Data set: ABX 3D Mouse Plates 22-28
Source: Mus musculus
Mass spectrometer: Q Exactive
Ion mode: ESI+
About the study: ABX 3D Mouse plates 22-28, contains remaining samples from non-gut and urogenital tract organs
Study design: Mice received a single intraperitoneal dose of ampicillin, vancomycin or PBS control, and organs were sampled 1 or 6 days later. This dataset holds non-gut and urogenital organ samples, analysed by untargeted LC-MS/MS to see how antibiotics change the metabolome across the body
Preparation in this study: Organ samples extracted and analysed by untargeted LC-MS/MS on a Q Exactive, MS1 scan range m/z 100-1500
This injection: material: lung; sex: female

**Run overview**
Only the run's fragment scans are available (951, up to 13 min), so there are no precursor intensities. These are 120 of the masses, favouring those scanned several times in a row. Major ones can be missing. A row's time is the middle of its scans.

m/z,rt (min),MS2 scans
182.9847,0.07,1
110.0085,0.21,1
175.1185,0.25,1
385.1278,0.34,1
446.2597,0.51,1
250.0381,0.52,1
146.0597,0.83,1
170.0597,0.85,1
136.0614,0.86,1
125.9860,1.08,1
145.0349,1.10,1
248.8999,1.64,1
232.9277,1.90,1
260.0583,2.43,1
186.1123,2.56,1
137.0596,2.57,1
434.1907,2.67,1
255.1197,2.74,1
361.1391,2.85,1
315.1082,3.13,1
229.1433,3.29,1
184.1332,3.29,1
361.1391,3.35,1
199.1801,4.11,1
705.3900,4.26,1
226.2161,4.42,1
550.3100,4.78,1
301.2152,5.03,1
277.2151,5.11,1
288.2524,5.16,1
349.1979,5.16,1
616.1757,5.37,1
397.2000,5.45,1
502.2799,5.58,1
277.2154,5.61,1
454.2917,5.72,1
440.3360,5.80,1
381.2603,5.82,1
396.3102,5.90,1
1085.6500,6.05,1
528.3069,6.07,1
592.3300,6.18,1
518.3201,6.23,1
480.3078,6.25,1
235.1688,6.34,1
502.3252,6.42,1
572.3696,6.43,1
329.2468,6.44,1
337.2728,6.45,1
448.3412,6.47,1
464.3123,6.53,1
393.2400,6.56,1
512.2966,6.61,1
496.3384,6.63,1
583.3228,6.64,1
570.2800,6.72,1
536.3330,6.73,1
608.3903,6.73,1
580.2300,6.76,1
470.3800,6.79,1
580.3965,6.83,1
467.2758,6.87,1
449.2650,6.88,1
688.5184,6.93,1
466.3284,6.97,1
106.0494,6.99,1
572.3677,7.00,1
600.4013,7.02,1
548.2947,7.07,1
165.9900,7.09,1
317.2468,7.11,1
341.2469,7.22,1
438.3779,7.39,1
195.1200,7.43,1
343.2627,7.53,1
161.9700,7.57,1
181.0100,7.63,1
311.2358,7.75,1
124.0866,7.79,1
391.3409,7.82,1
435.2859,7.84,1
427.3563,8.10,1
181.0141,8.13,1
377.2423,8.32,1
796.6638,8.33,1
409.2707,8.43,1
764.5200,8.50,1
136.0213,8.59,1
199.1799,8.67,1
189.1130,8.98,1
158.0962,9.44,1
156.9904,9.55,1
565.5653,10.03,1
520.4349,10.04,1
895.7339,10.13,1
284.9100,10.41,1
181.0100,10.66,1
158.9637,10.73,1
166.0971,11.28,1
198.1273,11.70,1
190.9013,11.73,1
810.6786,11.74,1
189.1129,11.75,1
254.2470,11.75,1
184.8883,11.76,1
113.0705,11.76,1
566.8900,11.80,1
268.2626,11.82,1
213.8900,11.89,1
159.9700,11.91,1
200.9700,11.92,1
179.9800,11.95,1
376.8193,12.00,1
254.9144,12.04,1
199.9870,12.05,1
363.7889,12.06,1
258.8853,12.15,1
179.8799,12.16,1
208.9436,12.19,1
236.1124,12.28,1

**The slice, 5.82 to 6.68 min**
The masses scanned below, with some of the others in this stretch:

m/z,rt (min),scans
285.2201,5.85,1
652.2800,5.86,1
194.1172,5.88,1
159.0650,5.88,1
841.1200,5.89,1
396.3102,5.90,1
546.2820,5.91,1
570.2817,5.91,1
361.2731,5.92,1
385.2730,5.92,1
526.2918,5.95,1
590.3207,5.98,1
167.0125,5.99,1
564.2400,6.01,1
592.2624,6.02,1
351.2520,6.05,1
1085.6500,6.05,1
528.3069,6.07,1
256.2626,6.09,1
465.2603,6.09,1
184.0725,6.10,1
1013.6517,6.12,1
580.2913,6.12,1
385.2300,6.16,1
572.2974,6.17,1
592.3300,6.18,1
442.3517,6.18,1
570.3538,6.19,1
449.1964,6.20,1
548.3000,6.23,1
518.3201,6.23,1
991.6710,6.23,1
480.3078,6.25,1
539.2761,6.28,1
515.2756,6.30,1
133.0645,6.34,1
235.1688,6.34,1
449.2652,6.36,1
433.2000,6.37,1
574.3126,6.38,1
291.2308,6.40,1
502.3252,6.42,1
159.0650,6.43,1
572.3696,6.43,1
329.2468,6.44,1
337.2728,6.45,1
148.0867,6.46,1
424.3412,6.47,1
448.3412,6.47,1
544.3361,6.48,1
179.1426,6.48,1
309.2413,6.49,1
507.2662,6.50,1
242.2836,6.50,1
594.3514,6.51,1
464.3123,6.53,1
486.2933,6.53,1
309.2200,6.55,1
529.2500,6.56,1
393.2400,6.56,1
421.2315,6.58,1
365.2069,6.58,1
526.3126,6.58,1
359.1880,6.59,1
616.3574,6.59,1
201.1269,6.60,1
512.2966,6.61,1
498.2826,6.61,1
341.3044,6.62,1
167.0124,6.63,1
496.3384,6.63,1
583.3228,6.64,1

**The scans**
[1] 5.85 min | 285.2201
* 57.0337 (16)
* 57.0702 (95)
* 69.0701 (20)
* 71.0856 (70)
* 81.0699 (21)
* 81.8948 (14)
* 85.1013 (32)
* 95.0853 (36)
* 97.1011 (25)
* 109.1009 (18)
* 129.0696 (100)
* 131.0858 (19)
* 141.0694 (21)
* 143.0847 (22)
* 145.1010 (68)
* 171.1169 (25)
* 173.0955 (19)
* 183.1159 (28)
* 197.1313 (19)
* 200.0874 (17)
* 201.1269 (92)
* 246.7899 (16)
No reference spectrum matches. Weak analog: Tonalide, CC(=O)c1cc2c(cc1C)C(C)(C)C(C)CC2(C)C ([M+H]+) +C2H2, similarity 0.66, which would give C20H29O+. Candidate ion formulas, none certain: C20H29O+ 0.80. Under C20H29O+: fragment formulas: 201.1269 C14H17O+, 197.1313 C15H17+, 183.1159 C14H15+, 173.0955 C12H13O+, 171.1169 C13H15+, 145.1010 C11H13+, 143.0847 C11H11+, 141.0694 C11H9+, 131.0858 C10H11+, 129.0696 C10H9+, 109.1009 C8H13+, 97.1011 C7H13+, 95.0853 C7H11+, 85.1013 C6H13+, 81.0699 C6H9+, 71.0856 C5H11+, 69.0701 C5H9+, 57.0702 C4H9+, 57.0337 C3H5O+.

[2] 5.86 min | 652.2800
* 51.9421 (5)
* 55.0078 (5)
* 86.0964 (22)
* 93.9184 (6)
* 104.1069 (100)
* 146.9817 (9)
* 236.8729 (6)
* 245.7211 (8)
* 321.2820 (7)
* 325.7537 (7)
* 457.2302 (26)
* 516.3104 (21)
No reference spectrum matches. No formula scored well. Low-mass fragments fit 104.1069 C5H14NO+, 86.0964 C5H12N+. Commonly read as 104.1069 (choline), 86.0964 (leucine or isoleucine immonium), though other structures fit.

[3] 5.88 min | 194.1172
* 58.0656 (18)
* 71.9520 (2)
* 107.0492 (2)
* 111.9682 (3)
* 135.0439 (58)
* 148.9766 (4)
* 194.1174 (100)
Tentatively (4-carboxyphenyl)methyl-trimethylazanium, C[N+](C)(C)Cc1ccc(C(=O)O)cc1 (C11H16NO2, [M]+).
Peak formulas, by exact mass:
194.1174 C11H16NO2+ precursor
135.0439 C8H7O2+
107.0492 C7H7O+
58.0656 C3H8N+
Chance of each structure for C11H16NO2 [M]+:
(4-carboxyphenyl)methyl-trimethylazanium, C[N+](C)(C)Cc1ccc(C(=O)O)cc1 0.58
(3-carboxyphenyl)methyl-trimethylazanium, C[N+](C)(C)Cc1cccc(C(=O)O)c1 0.06
other 0.36

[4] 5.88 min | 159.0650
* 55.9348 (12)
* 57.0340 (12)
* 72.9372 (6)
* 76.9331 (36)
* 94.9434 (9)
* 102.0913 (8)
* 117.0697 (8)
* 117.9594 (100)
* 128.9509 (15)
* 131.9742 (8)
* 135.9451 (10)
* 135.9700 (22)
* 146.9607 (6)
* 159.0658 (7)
Ion C7H11O4+, likely [M+H]+ of C7H10O4; structure open. Some main peaks are unassigned, so the spectrum may be mixed.

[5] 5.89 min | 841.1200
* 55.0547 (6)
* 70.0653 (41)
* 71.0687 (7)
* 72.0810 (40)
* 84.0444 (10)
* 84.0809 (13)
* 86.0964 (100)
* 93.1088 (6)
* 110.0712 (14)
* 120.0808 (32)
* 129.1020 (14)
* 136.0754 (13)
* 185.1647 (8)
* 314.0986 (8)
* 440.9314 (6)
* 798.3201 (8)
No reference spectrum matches. No formula scored well. Low-mass fragments fit 136.0754 C8H10NO+, 129.1020 C6H13N2O+, 120.0808 C8H10N+, 110.0712 C5H8N3+, 86.0964 C5H12N+, 84.0809 C5H10N+, 84.0444 C4H6NO+, 72.0810 C4H10N+, 70.0653 C4H8N+, 55.0547 C4H7+. Commonly read as 120.0808 (phenylalanine immonium), 86.0964 (leucine or isoleucine immonium), 70.0653 (proline immonium), though other structures fit.

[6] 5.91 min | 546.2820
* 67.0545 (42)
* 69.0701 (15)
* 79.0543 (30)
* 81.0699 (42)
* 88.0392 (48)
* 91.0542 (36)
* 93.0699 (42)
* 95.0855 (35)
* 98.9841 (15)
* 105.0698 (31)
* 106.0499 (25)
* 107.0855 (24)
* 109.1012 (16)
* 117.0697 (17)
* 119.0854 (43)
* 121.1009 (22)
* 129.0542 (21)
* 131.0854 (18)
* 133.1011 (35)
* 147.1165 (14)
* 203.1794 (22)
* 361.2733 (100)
A weak lead: LPS 20:4, C26H44NO9P, [M+H]+.
Peak formulas, by exact mass:
361.2733 C23H37O3+
203.1794 C15H23+
147.1165 C11H15+
133.1011 C10H13+
131.0854 C10H11+
129.0542 C6H9O3+
121.1009 C9H13+
119.0854 C9H11+
117.0697 C9H9+
109.1012 C8H13+
107.0855 C8H11+
106.0499 C3H8NO3+
105.0698 C8H9+
98.9841 H4O4P+
95.0855 C7H11+
93.0699 C7H9+
91.0542 C7H7+
88.0392 C3H6NO2+
81.0699 C6H9+
79.0543 C6H7+
69.0701 C5H9+
67.0545 C5H7+

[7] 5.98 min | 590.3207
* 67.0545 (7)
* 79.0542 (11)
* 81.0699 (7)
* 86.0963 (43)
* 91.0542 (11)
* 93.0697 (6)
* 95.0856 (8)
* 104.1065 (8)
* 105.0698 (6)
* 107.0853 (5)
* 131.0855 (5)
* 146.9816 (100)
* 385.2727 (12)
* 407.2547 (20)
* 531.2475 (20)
A weak lead: LPC 22:6, C30H50NO7P, [M+Na]+.
Peak formulas, by exact mass:
531.2475 C27H41NaO7P+
385.2727 C25H37O3+
146.9816 C2H5NaO4P+
131.0855 C10H11+
107.0853 C8H11+
105.0698 C8H9+
104.1065 C5H14NO+
95.0856 C7H11+
93.0697 C7H9+
91.0542 C7H7+
86.0963 C5H12N+
81.0699 C6H9+
79.0542 C6H7+
67.0545 C5H7+

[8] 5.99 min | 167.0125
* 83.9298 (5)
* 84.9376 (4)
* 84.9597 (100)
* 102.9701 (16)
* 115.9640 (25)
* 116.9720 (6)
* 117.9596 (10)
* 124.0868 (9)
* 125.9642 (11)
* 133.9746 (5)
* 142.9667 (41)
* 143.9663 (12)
Reads as inorganic or metal-containing ion.

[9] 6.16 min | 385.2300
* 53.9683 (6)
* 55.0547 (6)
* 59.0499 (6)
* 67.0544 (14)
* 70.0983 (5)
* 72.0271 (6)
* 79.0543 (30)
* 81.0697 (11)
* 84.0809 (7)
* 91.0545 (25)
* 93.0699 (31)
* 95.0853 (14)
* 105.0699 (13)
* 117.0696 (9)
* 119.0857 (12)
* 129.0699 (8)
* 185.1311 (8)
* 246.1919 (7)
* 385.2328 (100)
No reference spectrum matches. Candidate ion formulas, none certain: C23H33N2OS+ 0.31. Low-mass fragments fit 129.0699 C10H9+, 119.0857 C9H11+, 117.0696 C9H9+, 105.0699 C8H9+, 95.0853 C7H11+, 93.0699 C7H9+, 91.0545 C7H7+, 84.0809 C5H10N+, 81.0697 C6H9+, 79.0543 C6H7+, 67.0544 C5H7+, 55.0547 C4H7+. Commonly read as 91.0545 (benzyl or tropylium), 84.0809 (lysine or pipecolate immonium), though other structures fit.

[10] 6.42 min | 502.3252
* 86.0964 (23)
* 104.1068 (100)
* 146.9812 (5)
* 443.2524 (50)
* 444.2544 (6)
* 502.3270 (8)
Ion C24H50NNaO6P+, likely [M+Na]+ of C24H50NO6P; structure open. Class: Glycerophospholipids.
Peak formulas, by exact mass:
502.3270 C24H50NNaO6P+ precursor
443.2524 C21H41NaO6P+
146.9812 C2H5NaO4P+
104.1068 C5H14NO+
86.0964 C5H12N+

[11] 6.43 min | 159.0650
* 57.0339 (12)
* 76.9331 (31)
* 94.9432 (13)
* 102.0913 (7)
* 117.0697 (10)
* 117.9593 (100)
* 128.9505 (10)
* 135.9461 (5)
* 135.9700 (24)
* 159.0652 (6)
Tentative composition C7H11O4+. A better scan would help confirm this. Some main peaks are unassigned, so the spectrum may be mixed.

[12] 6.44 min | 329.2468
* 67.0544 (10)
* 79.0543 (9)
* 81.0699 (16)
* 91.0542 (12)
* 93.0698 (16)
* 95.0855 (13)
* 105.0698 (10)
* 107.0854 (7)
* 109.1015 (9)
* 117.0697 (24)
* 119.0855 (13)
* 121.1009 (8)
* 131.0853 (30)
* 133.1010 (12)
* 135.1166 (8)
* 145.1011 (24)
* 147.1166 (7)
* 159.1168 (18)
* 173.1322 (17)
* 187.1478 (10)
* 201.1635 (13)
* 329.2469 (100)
Probably FA 22:5;O, C22H34O3, as [M+H-H2O]+.
Peak formulas, by exact mass:
329.2469 C22H33O2+ precursor
201.1635 C15H21+
187.1478 C14H19+
173.1322 C13H17+
159.1168 C12H15+
147.1166 C11H15+
145.1011 C11H13+
135.1166 C10H15+
133.1010 C10H13+
131.0853 C10H11+
121.1009 C9H13+
119.0855 C9H11+
117.0697 C9H9+
109.1015 C8H13+
107.0854 C8H11+
105.0698 C8H9+
95.0855 C7H11+
93.0698 C7H9+
91.0542 C7H7+
81.0699 C6H9+
79.0543 C6H7+
67.0544 C5H7+

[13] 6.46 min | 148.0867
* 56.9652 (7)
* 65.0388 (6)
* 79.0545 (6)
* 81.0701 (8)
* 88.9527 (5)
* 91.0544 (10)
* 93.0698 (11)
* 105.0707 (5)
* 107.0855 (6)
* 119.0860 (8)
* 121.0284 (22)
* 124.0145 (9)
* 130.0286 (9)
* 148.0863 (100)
Ion formula C8H10N3+; adduct and structure open. A better scan would help confirm this.

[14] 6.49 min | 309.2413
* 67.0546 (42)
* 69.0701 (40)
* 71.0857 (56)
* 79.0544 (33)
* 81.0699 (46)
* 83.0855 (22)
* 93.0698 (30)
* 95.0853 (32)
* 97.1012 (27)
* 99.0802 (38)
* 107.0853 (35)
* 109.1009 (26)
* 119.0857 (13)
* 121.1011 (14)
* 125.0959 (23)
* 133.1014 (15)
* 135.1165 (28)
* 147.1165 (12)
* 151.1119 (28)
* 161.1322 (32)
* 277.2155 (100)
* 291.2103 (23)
A weak lead: FA 18:3;O methyl ester, C19H32O3, [M+H]+.
Peak formulas, by exact mass:
277.2155 C18H29O2+
161.1322 C12H17+
151.1119 C10H15O+
147.1165 C11H15+
135.1165 C10H15+
133.1014 C10H13+
125.0959 C8H13O+
121.1011 C9H13+
119.0857 C9H11+
109.1009 C8H13+
107.0853 C8H11+
99.0802 C6H11O+
97.1012 C7H13+
95.0853 C7H11+
93.0698 C7H9+
83.0855 C6H11+
81.0699 C6H9+
79.0544 C6H7+
71.0857 C5H11+
69.0701 C5H9+
67.0546 C5H7+

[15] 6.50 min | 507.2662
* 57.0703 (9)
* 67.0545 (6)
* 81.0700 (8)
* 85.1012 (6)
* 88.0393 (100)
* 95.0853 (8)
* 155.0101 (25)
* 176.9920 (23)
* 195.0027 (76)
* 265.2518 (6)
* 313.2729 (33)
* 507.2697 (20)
Tentative composition C22H45NaO9P+.
Peak formulas, by exact mass:
507.2697 C22H45NaO9P+ precursor
313.2729 C19H37O3+
265.2518 C18H33O+
195.0027 C3H9NaO6P+
176.9920 C3H7NaO5P+
95.0853 C7H11+
85.1012 C6H13+
81.0700 C6H9+
67.0545 C5H7+
57.0703 C4H9+

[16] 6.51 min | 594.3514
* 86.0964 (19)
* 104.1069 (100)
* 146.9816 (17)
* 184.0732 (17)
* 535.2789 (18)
A weak lead: LPC 22:4, C30H54NO7P, [M+Na]+.
Peak formulas, by exact mass:
535.2789 C27H45NaO7P+
146.9816 C2H5NaO4P+
104.1069 C5H14NO+
86.0964 C5H12N+

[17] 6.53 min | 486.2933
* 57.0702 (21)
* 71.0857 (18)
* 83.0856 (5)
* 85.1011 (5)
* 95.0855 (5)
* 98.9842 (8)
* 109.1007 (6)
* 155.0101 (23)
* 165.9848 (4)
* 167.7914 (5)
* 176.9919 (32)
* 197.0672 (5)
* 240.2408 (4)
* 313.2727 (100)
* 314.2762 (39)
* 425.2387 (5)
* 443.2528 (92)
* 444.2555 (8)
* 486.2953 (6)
Probably LPE O-18:2, C23H46NO6P, as [M+Na]+. A better scan would help confirm this.
Peak formulas, by exact mass:
486.2953 C23H46NNaO6P+ precursor
443.2528 C21H41NaO6P+
313.2727 C19H37O3+
176.9919 C3H7NaO5P+
109.1007 C8H13+
95.0855 C7H11+
85.1011 C6H13+
83.0856 C6H11+
71.0857 C5H11+
57.0702 C4H9+

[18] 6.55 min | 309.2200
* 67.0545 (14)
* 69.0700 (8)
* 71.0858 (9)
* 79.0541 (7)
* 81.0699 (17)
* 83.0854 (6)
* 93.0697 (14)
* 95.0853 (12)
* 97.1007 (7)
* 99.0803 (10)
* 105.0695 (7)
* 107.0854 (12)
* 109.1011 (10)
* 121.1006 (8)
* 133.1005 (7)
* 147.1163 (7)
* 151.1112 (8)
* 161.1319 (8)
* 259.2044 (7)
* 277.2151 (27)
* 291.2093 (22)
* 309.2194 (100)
Tentative composition C22H29O+. A better scan would help confirm this.
Peak formulas, by exact mass:
309.2194 C22H29O+ precursor
291.2093 C22H27+
259.2044 C18H27O+
161.1319 C12H17+
151.1112 C10H15O+
147.1163 C11H15+
133.1005 C10H13+
121.1006 C9H13+
109.1011 C8H13+
107.0854 C8H11+
105.0695 C8H9+
99.0803 C6H11O+
97.1007 C7H13+
95.0853 C7H11+
93.0697 C7H9+
83.0854 C6H11+
81.0699 C6H9+
79.0541 C6H7+
71.0858 C5H11+
69.0700 C5H9+
67.0545 C5H7+

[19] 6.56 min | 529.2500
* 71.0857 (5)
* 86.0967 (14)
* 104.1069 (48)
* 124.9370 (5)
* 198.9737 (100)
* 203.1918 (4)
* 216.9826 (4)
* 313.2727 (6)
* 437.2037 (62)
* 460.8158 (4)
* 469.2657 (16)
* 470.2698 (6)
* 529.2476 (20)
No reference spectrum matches. No formula scored well. Low-mass fragments fit 104.1069 C5H14NO+, 86.0967 C5H12N+, 71.0857 C5H11+. Commonly read as 104.1069 (choline), though other structures fit.

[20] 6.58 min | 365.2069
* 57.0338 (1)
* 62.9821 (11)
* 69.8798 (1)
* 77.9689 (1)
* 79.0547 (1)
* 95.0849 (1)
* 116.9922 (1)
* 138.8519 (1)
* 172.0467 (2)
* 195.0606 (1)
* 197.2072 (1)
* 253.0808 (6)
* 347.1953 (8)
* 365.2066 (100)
Tentative composition C22H30NaO3+. A better scan would help confirm this.

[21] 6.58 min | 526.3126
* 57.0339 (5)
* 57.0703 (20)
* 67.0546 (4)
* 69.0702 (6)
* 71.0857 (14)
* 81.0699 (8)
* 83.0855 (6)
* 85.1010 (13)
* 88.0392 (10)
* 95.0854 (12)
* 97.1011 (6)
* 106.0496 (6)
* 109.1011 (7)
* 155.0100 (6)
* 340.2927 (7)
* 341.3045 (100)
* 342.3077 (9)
Probably LPS 18:0, C24H48NO9P, as [M+H]+.
Peak formulas, by exact mass:
341.3045 C21H41O3+
155.0100 C3H8O5P+
109.1011 C8H13+
106.0496 C3H8NO3+
97.1011 C7H13+
95.0854 C7H11+
88.0392 C3H6NO2+
85.1010 C6H13+
83.0855 C6H11+
81.0699 C6H9+
71.0857 C5H11+
69.0702 C5H9+
67.0546 C5H7+
57.0703 C4H9+
57.0339 C3H5O+

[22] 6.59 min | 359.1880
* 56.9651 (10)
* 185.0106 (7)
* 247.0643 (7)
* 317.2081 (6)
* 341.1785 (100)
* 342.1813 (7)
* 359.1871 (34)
Reads as metal adduct ion.

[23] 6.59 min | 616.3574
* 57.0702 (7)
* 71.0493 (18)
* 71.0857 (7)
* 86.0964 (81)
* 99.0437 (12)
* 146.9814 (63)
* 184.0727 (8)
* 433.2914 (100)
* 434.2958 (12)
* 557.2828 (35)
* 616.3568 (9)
A weak lead: PC 21:1;O, C29H56NO9P, [M+Na]+.
Peak formulas, by exact mass:
616.3568 C29H56NNaO9P+ precursor
557.2828 C26H47NaO9P+
433.2914 C24H42NaO5+
146.9814 C2H5NaO4P+
99.0437 C5H7O2+
86.0964 C5H12N+
71.0857 C5H11+
71.0493 C4H7O+
57.0702 C4H9+

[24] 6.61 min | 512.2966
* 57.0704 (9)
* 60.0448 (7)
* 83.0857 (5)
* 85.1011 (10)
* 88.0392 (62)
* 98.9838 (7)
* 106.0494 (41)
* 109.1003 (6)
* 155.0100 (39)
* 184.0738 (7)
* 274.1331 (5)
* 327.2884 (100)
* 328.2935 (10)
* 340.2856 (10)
A weak lead: LPS 17:0, C23H46NO9P, [M+H]+.
Peak formulas, by exact mass:
327.2884 C20H39O3+
184.0738 C5H15NO4P+
155.0100 C3H8O5P+
109.1003 C8H13+
106.0494 C3H8NO3+
98.9838 H4O4P+
88.0392 C3H6NO2+
85.1011 C6H13+
83.0857 C6H11+
60.0448 C2H6NO+
57.0704 C4H9+

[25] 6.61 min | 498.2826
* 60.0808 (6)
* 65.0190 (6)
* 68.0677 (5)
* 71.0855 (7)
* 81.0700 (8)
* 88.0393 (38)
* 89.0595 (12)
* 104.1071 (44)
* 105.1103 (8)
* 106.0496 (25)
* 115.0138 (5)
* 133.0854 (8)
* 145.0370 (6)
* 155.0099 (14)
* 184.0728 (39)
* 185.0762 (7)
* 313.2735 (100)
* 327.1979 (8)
A weak lead: LPS 16:0, C22H44NO9P, [M+H]+.
Peak formulas, by exact mass:
313.2735 C19H37O3+
184.0728 C5H15NO4P+
155.0099 C3H8O5P+
133.0854 C6H13O3+
106.0496 C3H8NO3+
104.1071 C5H14NO+
89.0595 C4H9O2+
88.0393 C3H6NO2+
81.0700 C6H9+
71.0855 C5H11+
60.0808 C3H10N+

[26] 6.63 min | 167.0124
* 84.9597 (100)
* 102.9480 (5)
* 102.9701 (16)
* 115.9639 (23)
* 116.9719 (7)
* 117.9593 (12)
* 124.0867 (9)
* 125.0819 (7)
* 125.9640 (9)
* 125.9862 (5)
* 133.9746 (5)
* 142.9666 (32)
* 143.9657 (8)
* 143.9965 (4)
Reads as inorganic or metal-containing ion.

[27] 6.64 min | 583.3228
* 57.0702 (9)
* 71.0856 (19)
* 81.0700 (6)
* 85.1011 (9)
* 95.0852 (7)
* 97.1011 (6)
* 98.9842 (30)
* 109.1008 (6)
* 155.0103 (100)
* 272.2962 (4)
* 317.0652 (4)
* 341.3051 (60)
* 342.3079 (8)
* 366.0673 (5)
Probably LPI 18:0, C27H53O12P, as [M+H-H2O]+.
Peak formulas, by exact mass:
341.3051 C21H41O3+
155.0103 C3H8O5P+
109.1008 C8H13+
98.9842 H4O4P+
97.1011 C7H13+
95.0852 C7H11+
85.1011 C6H13+
81.0700 C6H9+
71.0856 C5H11+
57.0702 C4H9+

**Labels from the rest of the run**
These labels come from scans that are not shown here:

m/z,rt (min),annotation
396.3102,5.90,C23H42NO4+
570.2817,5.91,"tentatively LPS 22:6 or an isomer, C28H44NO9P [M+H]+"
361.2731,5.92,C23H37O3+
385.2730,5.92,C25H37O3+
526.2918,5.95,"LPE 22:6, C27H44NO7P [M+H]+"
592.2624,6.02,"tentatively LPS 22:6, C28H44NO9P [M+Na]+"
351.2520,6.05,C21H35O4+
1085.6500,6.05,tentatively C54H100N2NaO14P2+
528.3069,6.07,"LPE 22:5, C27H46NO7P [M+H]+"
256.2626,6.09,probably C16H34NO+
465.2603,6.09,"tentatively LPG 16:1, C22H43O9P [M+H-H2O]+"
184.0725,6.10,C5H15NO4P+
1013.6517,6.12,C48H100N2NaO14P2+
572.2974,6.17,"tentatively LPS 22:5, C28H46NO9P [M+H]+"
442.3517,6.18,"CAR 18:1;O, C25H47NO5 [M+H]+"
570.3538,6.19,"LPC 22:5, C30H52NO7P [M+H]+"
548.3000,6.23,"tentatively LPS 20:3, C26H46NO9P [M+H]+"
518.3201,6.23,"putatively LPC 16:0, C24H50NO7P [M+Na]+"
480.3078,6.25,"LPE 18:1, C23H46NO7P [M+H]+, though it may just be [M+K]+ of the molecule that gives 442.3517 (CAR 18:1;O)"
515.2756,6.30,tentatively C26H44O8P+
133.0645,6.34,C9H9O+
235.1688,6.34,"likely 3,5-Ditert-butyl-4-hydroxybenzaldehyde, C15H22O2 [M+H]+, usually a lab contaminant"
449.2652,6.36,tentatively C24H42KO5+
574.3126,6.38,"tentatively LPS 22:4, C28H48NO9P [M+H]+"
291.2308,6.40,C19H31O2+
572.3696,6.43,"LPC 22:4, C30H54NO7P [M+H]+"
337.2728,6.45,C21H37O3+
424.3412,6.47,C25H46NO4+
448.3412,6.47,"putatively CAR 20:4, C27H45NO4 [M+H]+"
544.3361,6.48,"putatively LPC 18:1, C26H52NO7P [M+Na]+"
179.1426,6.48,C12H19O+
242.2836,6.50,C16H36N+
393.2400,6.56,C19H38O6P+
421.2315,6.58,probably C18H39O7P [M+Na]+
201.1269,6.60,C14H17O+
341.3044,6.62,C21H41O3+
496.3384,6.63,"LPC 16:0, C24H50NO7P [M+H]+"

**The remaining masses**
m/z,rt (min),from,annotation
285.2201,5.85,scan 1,unknown
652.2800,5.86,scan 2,unknown
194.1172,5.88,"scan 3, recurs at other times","tentatively (4-carboxyphenyl)methyl-trimethylazanium, C11H16NO2 [M]+, usually a lab contaminant (perhaps background, or a peak's tail)"
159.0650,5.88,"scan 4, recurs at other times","probably C7H10O4 [M+H]+ (the spectrum may be mixed) (perhaps background, or a peak's tail)"
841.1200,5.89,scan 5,unknown
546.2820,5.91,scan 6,"tentatively LPS 20:4, C26H44NO9P [M+H]+"
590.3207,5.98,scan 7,"tentatively LPC 22:6, C30H50NO7P [M+Na]+"
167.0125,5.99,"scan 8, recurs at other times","probably an inorganic or metal-containing ion (perhaps background, or a peak's tail)"
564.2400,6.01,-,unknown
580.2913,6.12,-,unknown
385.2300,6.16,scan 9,unknown
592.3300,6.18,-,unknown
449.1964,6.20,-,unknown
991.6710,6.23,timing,probably [2M+H]+ of the molecule that gives 518.3201 (putatively LPC 16:0)
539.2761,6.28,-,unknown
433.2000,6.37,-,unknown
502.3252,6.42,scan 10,probably C24H50NO6P [M+Na]+
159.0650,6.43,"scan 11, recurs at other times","tentatively C7H11O4+ (the spectrum may be mixed) (perhaps background, or a peak's tail)"
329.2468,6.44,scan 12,"likely FA 22:5;O, C22H34O3 [M+H-H2O]+"
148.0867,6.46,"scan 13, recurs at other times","probably C8H10N3+ (perhaps background, or a peak's tail)"
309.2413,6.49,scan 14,"tentatively FA 18:3;O methyl ester, C19H32O3 [M+H]+"
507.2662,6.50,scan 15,tentatively C22H45NaO9P+
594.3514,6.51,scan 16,"tentatively LPC 22:4, C30H54NO7P [M+Na]+"
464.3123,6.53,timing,probably [M+H]+ of the molecule that gives 486.2933 (likely LPE O-18:2)
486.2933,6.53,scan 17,"likely LPE O-18:2, C23H46NO6P [M+Na]+"
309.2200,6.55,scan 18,tentatively C22H29O+
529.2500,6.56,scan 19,unknown
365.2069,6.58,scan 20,tentatively C22H30NaO3+
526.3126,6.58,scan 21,"likely LPS 18:0, C24H48NO9P [M+H]+"
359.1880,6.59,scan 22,probably a metal adduct ion
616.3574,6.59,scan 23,"tentatively PC 21:1;O, C29H56NO9P [M+Na]+"
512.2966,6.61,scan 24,"tentatively LPS 17:0, C23H46NO9P [M+H]+"
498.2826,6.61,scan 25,"tentatively LPS 16:0, C22H44NO9P [M+H]+"
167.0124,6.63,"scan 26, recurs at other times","probably an inorganic or metal-containing ion (perhaps background, or a peak's tail)"
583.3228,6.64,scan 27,"likely LPI 18:0, C27H53O12P [M+H-H2O]+"

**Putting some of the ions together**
- At 6.23 min, 2 masses probably come from one molecule, putatively LPC 16:0 (C24H50NO7P): 518.3201 [M+Na]+ and 991.6710 [2M+H]+.
- At 6.53 min, 2 masses probably come from one molecule, likely LPE O-18:2 (C23H46NO6P): 486.2933 [M+Na]+ and 464.3123 [M+H]+.